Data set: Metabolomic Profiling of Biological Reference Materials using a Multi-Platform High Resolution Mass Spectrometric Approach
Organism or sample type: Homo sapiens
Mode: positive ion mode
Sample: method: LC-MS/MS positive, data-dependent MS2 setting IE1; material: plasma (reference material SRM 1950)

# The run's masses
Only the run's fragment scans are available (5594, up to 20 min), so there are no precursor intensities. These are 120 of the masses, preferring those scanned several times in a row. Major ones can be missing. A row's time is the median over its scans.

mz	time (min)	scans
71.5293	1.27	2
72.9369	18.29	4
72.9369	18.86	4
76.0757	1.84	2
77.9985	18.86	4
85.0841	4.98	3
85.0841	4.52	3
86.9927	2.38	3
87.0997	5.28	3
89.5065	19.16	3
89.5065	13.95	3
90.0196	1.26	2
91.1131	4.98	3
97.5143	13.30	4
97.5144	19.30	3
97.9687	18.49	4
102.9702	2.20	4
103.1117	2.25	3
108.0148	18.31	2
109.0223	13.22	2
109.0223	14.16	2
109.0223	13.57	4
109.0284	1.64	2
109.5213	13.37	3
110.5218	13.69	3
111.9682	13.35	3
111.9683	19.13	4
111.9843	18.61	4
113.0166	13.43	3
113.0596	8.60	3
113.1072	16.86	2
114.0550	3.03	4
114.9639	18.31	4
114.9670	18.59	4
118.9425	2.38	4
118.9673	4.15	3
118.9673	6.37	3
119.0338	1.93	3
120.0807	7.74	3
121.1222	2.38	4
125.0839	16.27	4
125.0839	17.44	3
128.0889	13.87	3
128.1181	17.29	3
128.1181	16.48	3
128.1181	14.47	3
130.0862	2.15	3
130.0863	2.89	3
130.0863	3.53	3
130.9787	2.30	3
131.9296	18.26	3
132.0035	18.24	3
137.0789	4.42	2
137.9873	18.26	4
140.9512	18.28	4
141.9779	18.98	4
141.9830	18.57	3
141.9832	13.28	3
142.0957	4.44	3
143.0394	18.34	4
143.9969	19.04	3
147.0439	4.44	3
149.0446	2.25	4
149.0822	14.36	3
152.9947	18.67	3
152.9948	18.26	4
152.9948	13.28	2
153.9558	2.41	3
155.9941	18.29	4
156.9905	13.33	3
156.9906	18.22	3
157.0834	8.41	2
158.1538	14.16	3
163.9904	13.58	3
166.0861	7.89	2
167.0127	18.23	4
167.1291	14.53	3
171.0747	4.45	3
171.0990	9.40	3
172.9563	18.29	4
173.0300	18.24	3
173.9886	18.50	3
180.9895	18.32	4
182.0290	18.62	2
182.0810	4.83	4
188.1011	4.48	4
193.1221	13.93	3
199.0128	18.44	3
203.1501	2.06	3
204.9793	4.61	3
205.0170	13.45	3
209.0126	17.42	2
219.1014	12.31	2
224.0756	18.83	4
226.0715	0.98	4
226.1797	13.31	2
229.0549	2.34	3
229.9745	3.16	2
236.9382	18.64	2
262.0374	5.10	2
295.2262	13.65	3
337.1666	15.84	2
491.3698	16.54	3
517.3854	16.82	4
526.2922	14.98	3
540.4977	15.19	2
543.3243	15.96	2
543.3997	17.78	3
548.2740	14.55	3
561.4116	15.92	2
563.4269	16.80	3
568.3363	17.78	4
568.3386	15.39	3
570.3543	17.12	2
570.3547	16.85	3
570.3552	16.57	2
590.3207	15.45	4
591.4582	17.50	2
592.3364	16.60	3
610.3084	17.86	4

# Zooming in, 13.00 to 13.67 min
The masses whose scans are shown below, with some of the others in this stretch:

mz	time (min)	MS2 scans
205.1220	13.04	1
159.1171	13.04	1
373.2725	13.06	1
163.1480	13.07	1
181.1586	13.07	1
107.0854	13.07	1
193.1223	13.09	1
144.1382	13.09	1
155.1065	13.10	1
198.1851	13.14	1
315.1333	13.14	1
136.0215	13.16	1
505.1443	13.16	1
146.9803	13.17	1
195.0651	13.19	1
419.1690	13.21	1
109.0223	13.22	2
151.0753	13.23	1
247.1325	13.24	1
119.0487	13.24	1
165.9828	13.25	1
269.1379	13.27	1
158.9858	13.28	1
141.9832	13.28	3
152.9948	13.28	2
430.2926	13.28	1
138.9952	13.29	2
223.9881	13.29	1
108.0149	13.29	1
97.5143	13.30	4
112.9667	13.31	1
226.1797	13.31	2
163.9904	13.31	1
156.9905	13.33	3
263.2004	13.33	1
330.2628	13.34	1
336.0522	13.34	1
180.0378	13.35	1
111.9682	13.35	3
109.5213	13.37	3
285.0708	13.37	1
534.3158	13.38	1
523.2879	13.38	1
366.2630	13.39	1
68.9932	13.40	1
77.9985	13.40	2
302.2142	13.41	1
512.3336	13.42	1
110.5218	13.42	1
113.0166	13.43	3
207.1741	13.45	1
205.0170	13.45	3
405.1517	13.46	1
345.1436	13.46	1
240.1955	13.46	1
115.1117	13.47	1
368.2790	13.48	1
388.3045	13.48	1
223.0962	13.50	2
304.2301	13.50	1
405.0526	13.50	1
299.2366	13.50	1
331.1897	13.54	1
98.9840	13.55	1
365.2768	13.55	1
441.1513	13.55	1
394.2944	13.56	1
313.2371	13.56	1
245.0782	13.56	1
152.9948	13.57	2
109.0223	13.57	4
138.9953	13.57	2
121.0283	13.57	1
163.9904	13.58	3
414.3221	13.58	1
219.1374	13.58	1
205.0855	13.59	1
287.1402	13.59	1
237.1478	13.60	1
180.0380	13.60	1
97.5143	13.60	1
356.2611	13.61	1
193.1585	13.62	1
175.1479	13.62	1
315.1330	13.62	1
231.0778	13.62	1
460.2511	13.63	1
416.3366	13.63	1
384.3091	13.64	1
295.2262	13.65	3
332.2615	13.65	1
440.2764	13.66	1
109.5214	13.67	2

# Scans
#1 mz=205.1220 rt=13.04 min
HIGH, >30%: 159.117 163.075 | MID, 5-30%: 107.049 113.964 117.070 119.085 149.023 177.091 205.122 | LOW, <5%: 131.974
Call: Ion formula C13H17O2+; adduct and structure open. Likely class: Phenylpropanoic acids.
Assigned peaks:
- 205.122 precursor
- 177.091 C11H13O2+
- 163.075 C10H11O2+
- 159.117 C12H15+
- 119.085 C9H11+
- 117.070 C9H9+
- 107.049 C7H7O+

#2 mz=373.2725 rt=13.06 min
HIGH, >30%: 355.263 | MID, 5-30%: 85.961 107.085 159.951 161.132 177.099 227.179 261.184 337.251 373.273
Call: C24H37O3+; most likely C24H36O3 as [M+H]+. No structure assigned. Likely class: Steroids and steroid derivatives.
Assigned peaks:
- 373.273 precursor
- 355.263 C24H35O2+
- 337.251 C24H33O+
- 227.179 C17H23+
- 161.132 C12H17+
- 107.085 C8H11+

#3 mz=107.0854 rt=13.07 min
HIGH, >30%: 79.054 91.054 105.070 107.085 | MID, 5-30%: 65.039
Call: Ion formula C8H11+; adduct and structure open.
Possible structures for C8H12O [M+H-H2O]+ (probability):
- 7% 2,5-dimethylcyclohexa-2,4-dien-1-ol, CC1=CC=C(C)C(O)C1
- 6% 1,5-dimethylcyclohexa-2,4-dien-1-ol, CC1=CC=CC(C)(O)C1
- 5% 1,4-dimethylcyclohexa-2,4-dien-1-ol, CC1=CCC(C)(O)C=C1
- 82% not listed
Assigned peaks:
- 107.085 precursor
- 91.054 C7H7+
- 79.054 C6H7+
- 65.039 C5H5+

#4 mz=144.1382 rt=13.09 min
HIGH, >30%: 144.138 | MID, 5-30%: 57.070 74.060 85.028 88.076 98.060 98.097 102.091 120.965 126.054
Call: C8H18NO+; most likely C8H17NO as [M+H]+. No structure assigned.
Possible structures for C8H17NO [M+H]+ (probability):
- 49% Octanamide, CCCCCCCC(N)=O
- 51% not listed
Assigned peaks:
- 144.138 precursor
- 102.091 C5H12NO+
- 98.097 C6H12N+
- 88.076 C4H10NO+
- 74.060 C3H8NO+
- 57.070 C4H9+

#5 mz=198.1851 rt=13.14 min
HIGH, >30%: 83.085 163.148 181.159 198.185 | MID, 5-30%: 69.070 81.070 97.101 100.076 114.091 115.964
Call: Ion formula C12H24NO+; adduct and structure open.
Assigned peaks:
- 198.185 precursor
- 181.159 C12H21O+
- 163.148 C12H19+
- 114.091 C6H12NO+
- 100.076 C5H10NO+
- 97.101 C7H13+
- 83.085 C6H11+
- 81.070 C6H9+
- 69.070 C5H9+

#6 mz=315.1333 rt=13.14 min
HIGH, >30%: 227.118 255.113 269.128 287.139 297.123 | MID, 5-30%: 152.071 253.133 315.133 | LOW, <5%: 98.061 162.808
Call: C17H19N2O4+; most likely C17H18N2O4 as [M+H]+. No structure assigned.
Assigned peaks:
- 315.133 precursor
- 297.123 C17H17N2O3+
- 287.139 C16H19N2O3+
- 269.128 C16H17N2O2+
- 255.113 C15H15N2O2+
- 253.133 C16H17N2O+
- 227.118 C14H15N2O+
- 152.071 C8H10NO2+

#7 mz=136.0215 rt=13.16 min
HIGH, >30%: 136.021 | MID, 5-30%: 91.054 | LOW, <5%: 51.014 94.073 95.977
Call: Best ion formula, uncertain: C7H6NS+.

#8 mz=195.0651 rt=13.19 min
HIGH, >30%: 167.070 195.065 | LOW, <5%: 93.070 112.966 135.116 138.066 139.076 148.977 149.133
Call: C10H11O4+; most likely C10H10O4 as [M+H]+. No structure assigned.
Possible structures for C10H10O4 [M+H]+ (probability):
- 10% 8-ethyl-4,10-dioxatricyclo[5.2.1.02,6]dec-8-ene-3,5-dione, CCC1=CC2OC1C1C(=O)OC(=O)C21
- 4% 5-hydroxy-6-methoxy-7-methyl-3H-1-benzofuran-2-one, COc1c(O)cc2c(c1C)OC(=O)C2
- 3% 4,6-dimethoxy-1-benzofuran-3-one, COc1cc(OC)c2c(c1)OCC2=O
- 83% not listed
Assigned peaks:
- 195.065 precursor
- 167.070 C9H11O3+
- 139.076 C8H11O2+
- 93.070 C7H9+

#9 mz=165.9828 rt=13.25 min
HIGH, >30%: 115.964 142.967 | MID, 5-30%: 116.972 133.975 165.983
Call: Likely inorganic or metal-containing ion.

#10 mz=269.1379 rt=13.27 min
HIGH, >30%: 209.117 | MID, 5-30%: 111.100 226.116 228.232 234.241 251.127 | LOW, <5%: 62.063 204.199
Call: Tentatively CCCCCc1oc(CCC(=O)O)c(C(=O)O)c1C (C14H20O5, [M+H]+).
Possible structures for C14H20O5 [M+H]+ (probability):
- 55% CCCCCc1oc(CCC(=O)O)c(C(=O)O)c1C
- 45% not listed
Assigned peaks:
- 251.127 C14H19O4+
- 209.117 C12H17O3+

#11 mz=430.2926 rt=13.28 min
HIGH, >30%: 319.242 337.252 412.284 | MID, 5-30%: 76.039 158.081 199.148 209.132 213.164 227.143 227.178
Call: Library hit: glycocholic acid; C26H43NO6; [M+H-2H2O]+; CC(CCC(=O)NCC(=O)O)C1CCC2C3C(O)CC4CC(O)CCC4(C)C3CC(O)C12C. Compound class: Steroids and steroid derivatives.
Assigned peaks:
- 412.284 C26H38NO3+
- 337.252 C24H33O+
- 319.242 C24H31+
- 227.143 C16H19O+
- 213.164 C16H21+
- 209.132 C16H17+
- 199.148 C15H19+
- 158.081 C7H12NO3+
- 76.039 C2H6NO2+

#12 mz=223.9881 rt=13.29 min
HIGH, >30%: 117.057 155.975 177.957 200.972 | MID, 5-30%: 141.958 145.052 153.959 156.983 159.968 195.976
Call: Likely inorganic or metal-containing ion.

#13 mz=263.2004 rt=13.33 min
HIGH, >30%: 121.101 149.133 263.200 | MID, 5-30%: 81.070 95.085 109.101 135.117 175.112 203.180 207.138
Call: Ion formula C17H27O2+; adduct and structure open.
Assigned peaks:
- 263.200 precursor
- 207.138 C13H19O2+
- 203.180 C15H23+
- 175.112 C12H15O+
- 149.133 C11H17+
- 135.117 C10H15+
- 121.101 C9H13+
- 109.101 C8H13+
- 95.085 C7H11+
- 81.070 C6H9+

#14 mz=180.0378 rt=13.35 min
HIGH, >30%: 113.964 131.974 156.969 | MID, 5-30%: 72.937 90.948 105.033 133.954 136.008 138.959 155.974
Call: Likely inorganic or metal-containing ion.

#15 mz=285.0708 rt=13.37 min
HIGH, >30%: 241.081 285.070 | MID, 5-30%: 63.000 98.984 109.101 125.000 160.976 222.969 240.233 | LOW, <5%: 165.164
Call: Losses from the precursor: CO2 to 241.081. Candidate ion formulas, none certain: C14H18ClO2S+ 0.25; C11H13N2O7+ 0.13. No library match.

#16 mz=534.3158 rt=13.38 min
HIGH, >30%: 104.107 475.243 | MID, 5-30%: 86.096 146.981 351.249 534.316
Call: A weak lead: LPC 16:0;O, C24H50NO8P, [M+Na]+.
Assigned peaks:
- 534.316 precursor
- 475.243 C21H41NaO8P+
- 146.981 C2H5NaO4P+
- 104.107 C5H14NO+
- 86.096 C5H12N+

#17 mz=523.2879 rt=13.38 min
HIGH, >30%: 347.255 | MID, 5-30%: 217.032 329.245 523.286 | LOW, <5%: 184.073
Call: C26H44NaO9+; most likely C26H44O9 as [M+Na]+. No structure assigned.
Assigned peaks:
- 523.286 precursor
- 347.255 C20H36NaO3+
- 329.245 C20H34NaO2+
- 217.032 C6H10NaO7+

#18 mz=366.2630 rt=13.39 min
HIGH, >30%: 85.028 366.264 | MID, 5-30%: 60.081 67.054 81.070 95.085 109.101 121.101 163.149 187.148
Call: Fragments are those of a acylcarnitine. Mass fits CAR 14:3, C21H35NO4, as [M+H]+.
Assigned peaks:
- 366.264 precursor
- 187.148 C14H19+
- 163.149 C12H19+
- 121.101 C9H13+
- 109.101 C8H13+
- 95.085 C7H11+
- 85.028 C4H5O2+
- 81.070 C6H9+
- 67.054 C5H7+
- 60.081 C3H10N+

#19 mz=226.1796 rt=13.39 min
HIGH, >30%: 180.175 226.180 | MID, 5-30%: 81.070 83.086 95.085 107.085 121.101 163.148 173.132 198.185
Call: Ion formula C13H24NO2+; adduct and structure open.
Assigned peaks:
- 226.180 precursor
- 198.185 C12H24NO+
- 180.175 C12H22N+
- 173.132 C13H17+
- 163.148 C12H19+
- 121.101 C9H13+
- 107.085 C8H11+
- 95.085 C7H11+
- 83.086 C6H11+
- 81.070 C6H9+

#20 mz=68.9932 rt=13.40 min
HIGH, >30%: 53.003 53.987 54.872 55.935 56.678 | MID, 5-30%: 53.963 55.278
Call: Likely inorganic or metal-containing ion.

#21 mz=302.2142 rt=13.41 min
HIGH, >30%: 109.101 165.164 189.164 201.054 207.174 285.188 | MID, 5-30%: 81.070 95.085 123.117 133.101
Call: Best ion formula, uncertain: C16H32NO2S+.
Assigned peaks:
- 285.188 C16H29O2S+
- 207.174 C14H23O+
- 189.164 C14H21+
- 165.164 C12H21+
- 133.101 C10H13+
- 123.117 C9H15+
- 109.101 C8H13+
- 95.085 C7H11+
- 81.070 C6H9+

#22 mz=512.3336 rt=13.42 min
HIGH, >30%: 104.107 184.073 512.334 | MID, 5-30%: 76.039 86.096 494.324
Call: Elutes with scan 16, and together they fit one molecule, C24H50NO8P, as [M+Na]+ there and [M+H]+ here. A weak lead: LPC 16:0;O, C24H50NO8P, [M+H]+.
Assigned peaks:
- 512.334 precursor
- 494.324 C24H49NO7P+
- 184.073 C5H15NO4P+
- 104.107 C5H14NO+
- 86.096 C5H12N+
- 76.039 C2H6NO2+

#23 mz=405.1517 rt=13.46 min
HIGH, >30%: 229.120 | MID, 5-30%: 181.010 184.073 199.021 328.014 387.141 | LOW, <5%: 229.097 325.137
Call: C19H26NaO8+; most likely C19H26O8 as [M+Na]+. No structure assigned. Likely class: Organooxygen compounds.
Possible structures for C19H26O8 [M+Na]+ (probability):
- 48% CC(C)Cc1ccc(C(C)C(=O)OC2OC(C(=O)O)C(O)C(O)C2O)cc1
- 52% not listed
Assigned peaks:
- 387.141 C19H24NaO7+
- 229.120 C13H18NaO2+
- 199.021 C6H8NaO6+
- 181.010 C6H6NaO5+

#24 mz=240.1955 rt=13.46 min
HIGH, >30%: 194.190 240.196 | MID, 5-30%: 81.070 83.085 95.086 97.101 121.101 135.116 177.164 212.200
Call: Ion formula C14H26NO2+; adduct and structure open.
Possible structures (probability):
- 11% 14-amino-14-oxotetradecanoic acid, NC(=O)CCCCCCCCCCCCC(=O)O as [M+H-H2O]+ (in silico)
- 9% azacyclopentadecane-2,15-dione, O=C1CCCCCCCCCCCCC(=O)N1 as [M+H]+
- 5% 13-cyanotridecanoic acid, N#CCCCCCCCCCCCCC(=O)O as [M+H]+
- 75% not listed
Assigned peaks:
- 240.196 precursor
- 212.200 C13H26NO+
- 194.190 C13H24N+
- 177.164 C13H21+
- 135.116 C10H15+
- 121.101 C9H13+
- 97.101 C7H13+
- 95.086 C7H11+
- 83.085 C6H11+
- 81.070 C6H9+

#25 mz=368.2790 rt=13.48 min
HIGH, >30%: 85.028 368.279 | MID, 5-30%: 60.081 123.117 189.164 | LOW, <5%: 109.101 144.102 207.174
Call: CAR 14:2, C21H37NO4, [M+H]+; acylcarnitine by its class-specific fragments.
Assigned peaks:
- 368.279 precursor
- 207.174 C14H23O+
- 189.164 C14H21+
- 144.102 C7H14NO2+
- 123.117 C9H15+
- 109.101 C8H13+
- 85.028 C4H5O2+
- 60.081 C3H10N+

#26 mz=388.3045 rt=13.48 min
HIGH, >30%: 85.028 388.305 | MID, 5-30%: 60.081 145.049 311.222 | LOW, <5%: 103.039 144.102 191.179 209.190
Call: Fragments are those of a acylcarnitine. Mass fits CAR 14:0;O, C21H41NO5, as [M+H]+.
Assigned peaks:
- 388.305 precursor
- 311.222 C18H31O4+
- 209.190 C14H25O+
- 191.179 C14H23+
- 145.049 C6H9O4+
- 144.102 C7H14NO2+
- 103.039 C4H7O3+
- 85.028 C4H5O2+
- 60.081 C3H10N+

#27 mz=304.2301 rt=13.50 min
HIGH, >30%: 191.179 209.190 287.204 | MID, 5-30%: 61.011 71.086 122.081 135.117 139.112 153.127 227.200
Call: Ion formula C16H34NO2S+; adduct and structure open.
Assigned peaks:
- 287.204 C16H31O2S+
- 227.200 C14H27O2+
- 209.190 C14H25O+
- 191.179 C14H23+
- 153.127 C10H17O+
- 139.112 C9H15O+
- 135.117 C10H15+
- 71.086 C5H11+
- 61.011 C2H5S+

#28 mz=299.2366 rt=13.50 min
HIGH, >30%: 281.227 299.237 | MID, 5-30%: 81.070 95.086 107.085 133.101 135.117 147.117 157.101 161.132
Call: Ion formula C21H31O+; adduct and structure open. Likely class: Steroids and steroid derivatives.
Possible structures (probability):
- 22% pregnenolone, CC(=O)C1CCC2C3CC=C4CC(O)CCC4(C)C3CCC12C as [M+H-H2O]+
- 19% CC(=O)C1CCC2C3C=CC4=CCCCC4(C)C3CCC12C as [M+H]+
- 6% Cyclopregnol, CC(=O)C1CCC2C3CC(O)C45CC4CCC5(C)C3CCC12C as [M+H-H2O]+
- 53% not listed
Assigned peaks:
- 299.237 precursor
- 281.227 C21H29+
- 161.132 C12H17+
- 157.101 C12H13+
- 147.117 C11H15+
- 135.117 C10H15+
- 133.101 C10H13+
- 107.085 C8H11+
- 95.086 C7H11+
- 81.070 C6H9+

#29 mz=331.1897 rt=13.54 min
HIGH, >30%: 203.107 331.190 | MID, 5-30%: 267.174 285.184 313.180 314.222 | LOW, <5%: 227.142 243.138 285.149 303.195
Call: Likely 15-Hydroxy-7-oxodehydroabietic acid, CC(C)(O)c1ccc2c(c1)C(=O)CC1C(C)(C(=O)O)CCCC21C or a close isomer (C20H26O4, [M+H]+). Likely class: Prenol lipids.
Possible structures for C20H26O4 [M+H]+ (probability):
- 41% 15-Hydroxy-7-oxodehydroabietic acid, CC(C)(O)c1ccc2c(c1)C(=O)CC1C(C)(C(=O)O)CCCC21C
- 4% C=C1C(=O)C23CCC4C(C)(C(=O)O)CCCC4(C)C2=CCC1(O)C3
- 55% not listed
Assigned peaks:
- 331.190 precursor
- 313.180 C20H25O3+
- 303.195 C19H27O3+
- 285.184 C19H25O2+
- 285.149 C18H21O3+
- 267.174 C19H23O+
- 243.138 C16H19O2+
- 227.142 C16H19O+
- 203.107 C13H15O2+

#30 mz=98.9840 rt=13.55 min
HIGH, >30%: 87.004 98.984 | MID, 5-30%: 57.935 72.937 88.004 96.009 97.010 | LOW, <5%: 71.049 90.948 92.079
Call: Best ion formula, uncertain: H4O4P+. Possibly formed in the source.

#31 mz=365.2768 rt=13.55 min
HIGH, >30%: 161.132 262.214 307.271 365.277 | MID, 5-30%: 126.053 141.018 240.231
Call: [M+Na]+ of C19H38N2O3; a weak lead is Lauramidopropyl betaine, CCCCCCCCCCCC(=O)NCCC[N+](C)(C)CC(=O)[O-] or something close to it. Likely class: Carboxylic acids and derivatives.
Assigned peaks:
- 365.277 precursor
- 307.271 C17H36N2NaO+
- 262.214 C15H29NNaO+
- 161.132 C12H17+
- 126.053 C4H9NNaO2+

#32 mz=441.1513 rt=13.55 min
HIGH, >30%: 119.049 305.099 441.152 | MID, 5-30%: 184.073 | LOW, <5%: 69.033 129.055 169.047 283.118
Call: C22H26NaO8+; most likely C22H26O8 as [M+Na]+. No structure assigned. Likely class: Benzene and substituted derivatives.
Assigned peaks:
- 441.152 precursor
- 305.099 C14H18NaO6+
- 283.118 C14H19O6+
- 169.047 C6H10NaO4+
- 129.055 C6H9O3+
- 119.049 C8H7O+
- 69.033 C4H5O+

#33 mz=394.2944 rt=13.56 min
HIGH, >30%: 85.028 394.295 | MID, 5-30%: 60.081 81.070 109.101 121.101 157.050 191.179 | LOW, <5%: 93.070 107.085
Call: Ion formula C23H40NO4+; adduct and structure open. Likely class: Fatty Acyls.
Assigned peaks:
- 394.295 precursor
- 191.179 C14H23+
- 157.050 C7H9O4+
- 121.101 C9H13+
- 109.101 C8H13+
- 107.085 C8H11+
- 93.070 C7H9+
- 85.028 C4H5O2+
- 81.070 C6H9+
- 60.081 C3H10N+

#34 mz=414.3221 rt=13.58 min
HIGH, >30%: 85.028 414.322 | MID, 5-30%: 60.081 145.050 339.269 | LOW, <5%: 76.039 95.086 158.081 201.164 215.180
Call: acylcarnitine; CAR 16:1;O; C23H43NO5; [M+H]+. Only the carbons, unsaturation and extra oxygens of the chain are known.
Assigned peaks:
- 414.322 precursor
- 201.164 C15H21+
- 158.081 C7H12NO3+
- 145.050 C6H9O4+
- 95.086 C7H11+
- 85.028 C4H5O2+
- 76.039 C2H6NO2+
- 60.081 C3H10N+

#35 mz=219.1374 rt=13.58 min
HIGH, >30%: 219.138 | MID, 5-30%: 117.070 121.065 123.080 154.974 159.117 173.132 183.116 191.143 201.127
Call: Ion formula C14H19O2+; adduct and structure open.
Assigned peaks:
- 219.138 precursor
- 201.127 C14H17O+
- 191.143 C13H19O+
- 183.116 C14H15+
- 173.132 C13H17+
- 159.117 C12H15+
- 123.080 C8H11O+
- 121.065 C8H9O+
- 117.070 C9H9+

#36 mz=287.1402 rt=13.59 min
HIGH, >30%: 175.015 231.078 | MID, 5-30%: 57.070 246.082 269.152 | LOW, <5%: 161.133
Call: C14H24O4P+; most likely C14H23O4P as [M+H]+. No structure assigned.
Assigned peaks:
- 231.078 C10H16O4P+
- 175.015 C6H8O4P+
- 161.133 C12H17+
- 57.070 C4H9+

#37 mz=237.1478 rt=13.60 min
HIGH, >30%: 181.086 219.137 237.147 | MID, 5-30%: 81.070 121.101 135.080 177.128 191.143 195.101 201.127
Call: Ion formula C14H21O3+; adduct and structure open.
Assigned peaks:
- 237.147 precursor
- 219.137 C14H19O2+
- 201.127 C14H17O+
- 195.101 C11H15O3+
- 191.143 C13H19O+
- 181.086 C10H13O3+
- 177.128 C12H17O+
- 135.080 C9H11O+
- 121.101 C9H13+
- 81.070 C6H9+

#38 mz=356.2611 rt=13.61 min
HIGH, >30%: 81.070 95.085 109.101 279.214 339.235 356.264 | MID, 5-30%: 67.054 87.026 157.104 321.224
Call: Level 4: C20H37NO2S | [M+H]+.
Assigned peaks:
- 356.264 precursor
- 339.235 C20H35O2S+
- 321.224 C20H33OS+
- 279.214 C18H31S+
- 157.104 C9H17S+
- 109.101 C8H13+
- 95.085 C7H11+
- 87.026 C4H7S+
- 81.070 C6H9+
- 67.054 C5H7+

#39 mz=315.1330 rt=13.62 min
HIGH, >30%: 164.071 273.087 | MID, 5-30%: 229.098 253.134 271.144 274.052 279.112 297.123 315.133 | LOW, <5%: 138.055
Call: C17H19N2O4+; most likely C17H18N2O4 as [M+H]+. No structure assigned.
Assigned peaks:
- 315.133 precursor
- 297.123 C17H17N2O3+
- 279.112 C17H15N2O2+
- 273.087 C14H13N2O4+
- 271.144 C16H19N2O2+
- 253.134 C16H17N2O+
- 229.098 C13H13N2O2+
- 164.071 C9H10NO2+
- 138.055 C7H8NO2+

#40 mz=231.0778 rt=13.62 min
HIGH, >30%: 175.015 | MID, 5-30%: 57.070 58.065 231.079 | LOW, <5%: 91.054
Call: C10H16O4P+; most likely C10H15O4P as [M+H]+. No structure assigned.
Possible structures for C10H15O4P [M+H]+ (probability):
- 10% (4-tert-butylphenyl) dihydrogen phosphate, CC(C)(C)c1ccc(OP(=O)(O)O)cc1
- 90% not listed
Assigned peaks:
- 231.079 precursor
- 175.015 C6H8O4P+
- 91.054 C7H7+
- 57.070 C4H9+

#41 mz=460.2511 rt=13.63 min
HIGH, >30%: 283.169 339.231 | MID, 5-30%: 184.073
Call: Best ion formula, uncertain: C20H39NNaO9+. This ion alone may not settle the call.

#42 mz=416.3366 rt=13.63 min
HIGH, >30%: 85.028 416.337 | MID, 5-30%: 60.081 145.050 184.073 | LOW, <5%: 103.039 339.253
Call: [M+H]+ of CAR 16:0;O, C23H45NO5 (rule-based lipid annotation).
Assigned peaks:
- 416.337 precursor
- 339.253 C20H35O4+
- 145.050 C6H9O4+
- 103.039 C4H7O3+
- 85.028 C4H5O2+
- 60.081 C3H10N+

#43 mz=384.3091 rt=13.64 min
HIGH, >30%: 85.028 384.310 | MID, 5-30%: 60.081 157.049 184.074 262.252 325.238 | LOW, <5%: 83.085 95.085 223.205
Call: Fragments are those of a acylcarnitine. Mass fits CAR 15:1, C22H41NO4, as [M+H]+. The chain is known only by its carbons and double bonds.
Assigned peaks:
- 384.310 precursor
- 325.238 C19H33O4+
- 262.252 C18H32N+
- 223.205 C15H27O+
- 157.049 C7H9O4+
- 95.085 C7H11+
- 85.028 C4H5O2+
- 83.085 C6H11+
- 60.081 C3H10N+

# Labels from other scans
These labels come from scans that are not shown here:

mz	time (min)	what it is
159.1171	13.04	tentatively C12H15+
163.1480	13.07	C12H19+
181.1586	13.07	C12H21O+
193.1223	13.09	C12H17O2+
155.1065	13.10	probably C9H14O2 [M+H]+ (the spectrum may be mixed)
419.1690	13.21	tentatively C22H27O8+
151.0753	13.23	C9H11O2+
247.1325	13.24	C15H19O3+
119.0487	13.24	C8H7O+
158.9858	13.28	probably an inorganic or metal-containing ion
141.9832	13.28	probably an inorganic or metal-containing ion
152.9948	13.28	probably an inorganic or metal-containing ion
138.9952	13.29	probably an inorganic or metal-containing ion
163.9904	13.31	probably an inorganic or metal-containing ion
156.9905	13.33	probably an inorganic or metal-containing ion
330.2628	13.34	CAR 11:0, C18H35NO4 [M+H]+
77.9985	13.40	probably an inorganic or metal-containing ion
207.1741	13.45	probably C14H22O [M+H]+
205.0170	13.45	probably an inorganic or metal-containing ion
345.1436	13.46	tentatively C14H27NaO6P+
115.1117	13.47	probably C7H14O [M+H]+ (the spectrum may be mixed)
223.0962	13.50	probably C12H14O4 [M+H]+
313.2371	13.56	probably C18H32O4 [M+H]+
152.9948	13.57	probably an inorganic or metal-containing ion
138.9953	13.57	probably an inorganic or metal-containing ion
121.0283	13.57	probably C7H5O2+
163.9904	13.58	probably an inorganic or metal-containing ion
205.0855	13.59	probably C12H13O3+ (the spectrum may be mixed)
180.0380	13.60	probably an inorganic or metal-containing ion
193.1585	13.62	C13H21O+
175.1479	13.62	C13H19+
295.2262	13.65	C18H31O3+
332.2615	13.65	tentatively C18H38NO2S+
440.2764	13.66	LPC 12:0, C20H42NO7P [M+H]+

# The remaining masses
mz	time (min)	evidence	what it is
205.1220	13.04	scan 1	C13H17O2+
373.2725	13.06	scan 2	probably C24H36O3 [M+H]+
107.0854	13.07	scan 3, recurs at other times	C8H11+ (perhaps background, or a peak's tail)
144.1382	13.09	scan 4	probably C8H17NO [M+H]+
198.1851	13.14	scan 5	C12H24NO+
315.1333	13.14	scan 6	probably C17H18N2O4 [M+H]+
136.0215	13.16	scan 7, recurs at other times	tentatively C7H6NS+ (perhaps background, or a peak's tail)
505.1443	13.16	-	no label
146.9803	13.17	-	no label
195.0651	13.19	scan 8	probably C10H10O4 [M+H]+
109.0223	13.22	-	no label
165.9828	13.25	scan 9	probably an inorganic or metal-containing ion
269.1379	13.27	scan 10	tentatively CCCCCc1oc(CCC(=O)O)c(C(=O)O)c1C, C14H20O5 [M+H]+
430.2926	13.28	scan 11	putatively glycocholic acid, C26H43NO6 [M+H-2H2O]+
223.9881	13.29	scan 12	probably an inorganic or metal-containing ion
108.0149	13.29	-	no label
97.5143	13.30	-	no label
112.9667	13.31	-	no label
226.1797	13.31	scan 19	C13H24NO2+
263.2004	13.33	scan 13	C17H27O2+
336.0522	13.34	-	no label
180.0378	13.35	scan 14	probably an inorganic or metal-containing ion
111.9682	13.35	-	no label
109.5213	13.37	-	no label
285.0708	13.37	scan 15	no label
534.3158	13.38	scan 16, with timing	probably [M+Na]+ of the molecule that gives 512.3336 (tentatively LPC 16:0;O)
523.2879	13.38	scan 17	probably C26H44O9 [M+Na]+
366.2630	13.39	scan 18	CAR 14:3, C21H35NO4 [M+H]+
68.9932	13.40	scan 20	probably an inorganic or metal-containing ion
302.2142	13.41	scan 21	tentatively C16H32NO2S+
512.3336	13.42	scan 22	tentatively LPC 16:0;O, C24H50NO8P [M+H]+
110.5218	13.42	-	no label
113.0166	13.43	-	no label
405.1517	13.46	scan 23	probably C19H26O8 [M+Na]+
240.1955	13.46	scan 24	C14H26NO2+
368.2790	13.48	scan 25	CAR 14:2, C21H37NO4 [M+H]+
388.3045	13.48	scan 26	CAR 14:0;O, C21H41NO5 [M+H]+
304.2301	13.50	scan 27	C16H34NO2S+
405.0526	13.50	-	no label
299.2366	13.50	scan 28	C21H31O+
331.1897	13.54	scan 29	likely 15-Hydroxy-7-oxodehydroabietic acid or an isomer, C20H26O4 [M+H]+
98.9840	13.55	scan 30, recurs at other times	tentatively H4O4P+ (perhaps background, or a peak's tail)
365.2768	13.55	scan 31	tentatively Lauramidopropyl betaine or an isomer, C19H38N2O3 [M+Na]+, usually a lab contaminant
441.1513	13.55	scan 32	probably C22H26O8 [M+Na]+
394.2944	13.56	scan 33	C23H40NO4+
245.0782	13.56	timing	probably [M+Na]+ of the molecule that gives 223.0962 (C12H14O4)
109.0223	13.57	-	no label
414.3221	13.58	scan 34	CAR 16:1;O, C23H43NO5 [M+H]+
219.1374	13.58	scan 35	C14H19O2+
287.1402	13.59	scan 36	probably C14H23O4P [M+H]+
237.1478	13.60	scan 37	C14H21O3+
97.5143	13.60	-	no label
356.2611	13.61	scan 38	probably C20H37NO2S [M+H]+
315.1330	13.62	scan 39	probably C17H18N2O4 [M+H]+
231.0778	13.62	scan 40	probably C10H15O4P [M+H]+
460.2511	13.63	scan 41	tentatively C20H39NNaO9+
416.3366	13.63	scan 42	CAR 16:0;O, C23H45NO5 [M+H]+
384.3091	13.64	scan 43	CAR 15:1, C22H41NO4 [M+H]+
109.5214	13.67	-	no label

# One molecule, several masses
- At 13.42 min, 2 masses probably come from one molecule, tentatively LPC 16:0;O (C24H50NO8P): 512.3336 [M+H]+ and 534.3158 [M+Na]+.
- At 13.50 min, 2 masses probably come from one molecule, C12H14O4: 223.0962 [M+H]+ and 245.0782 [M+Na]+.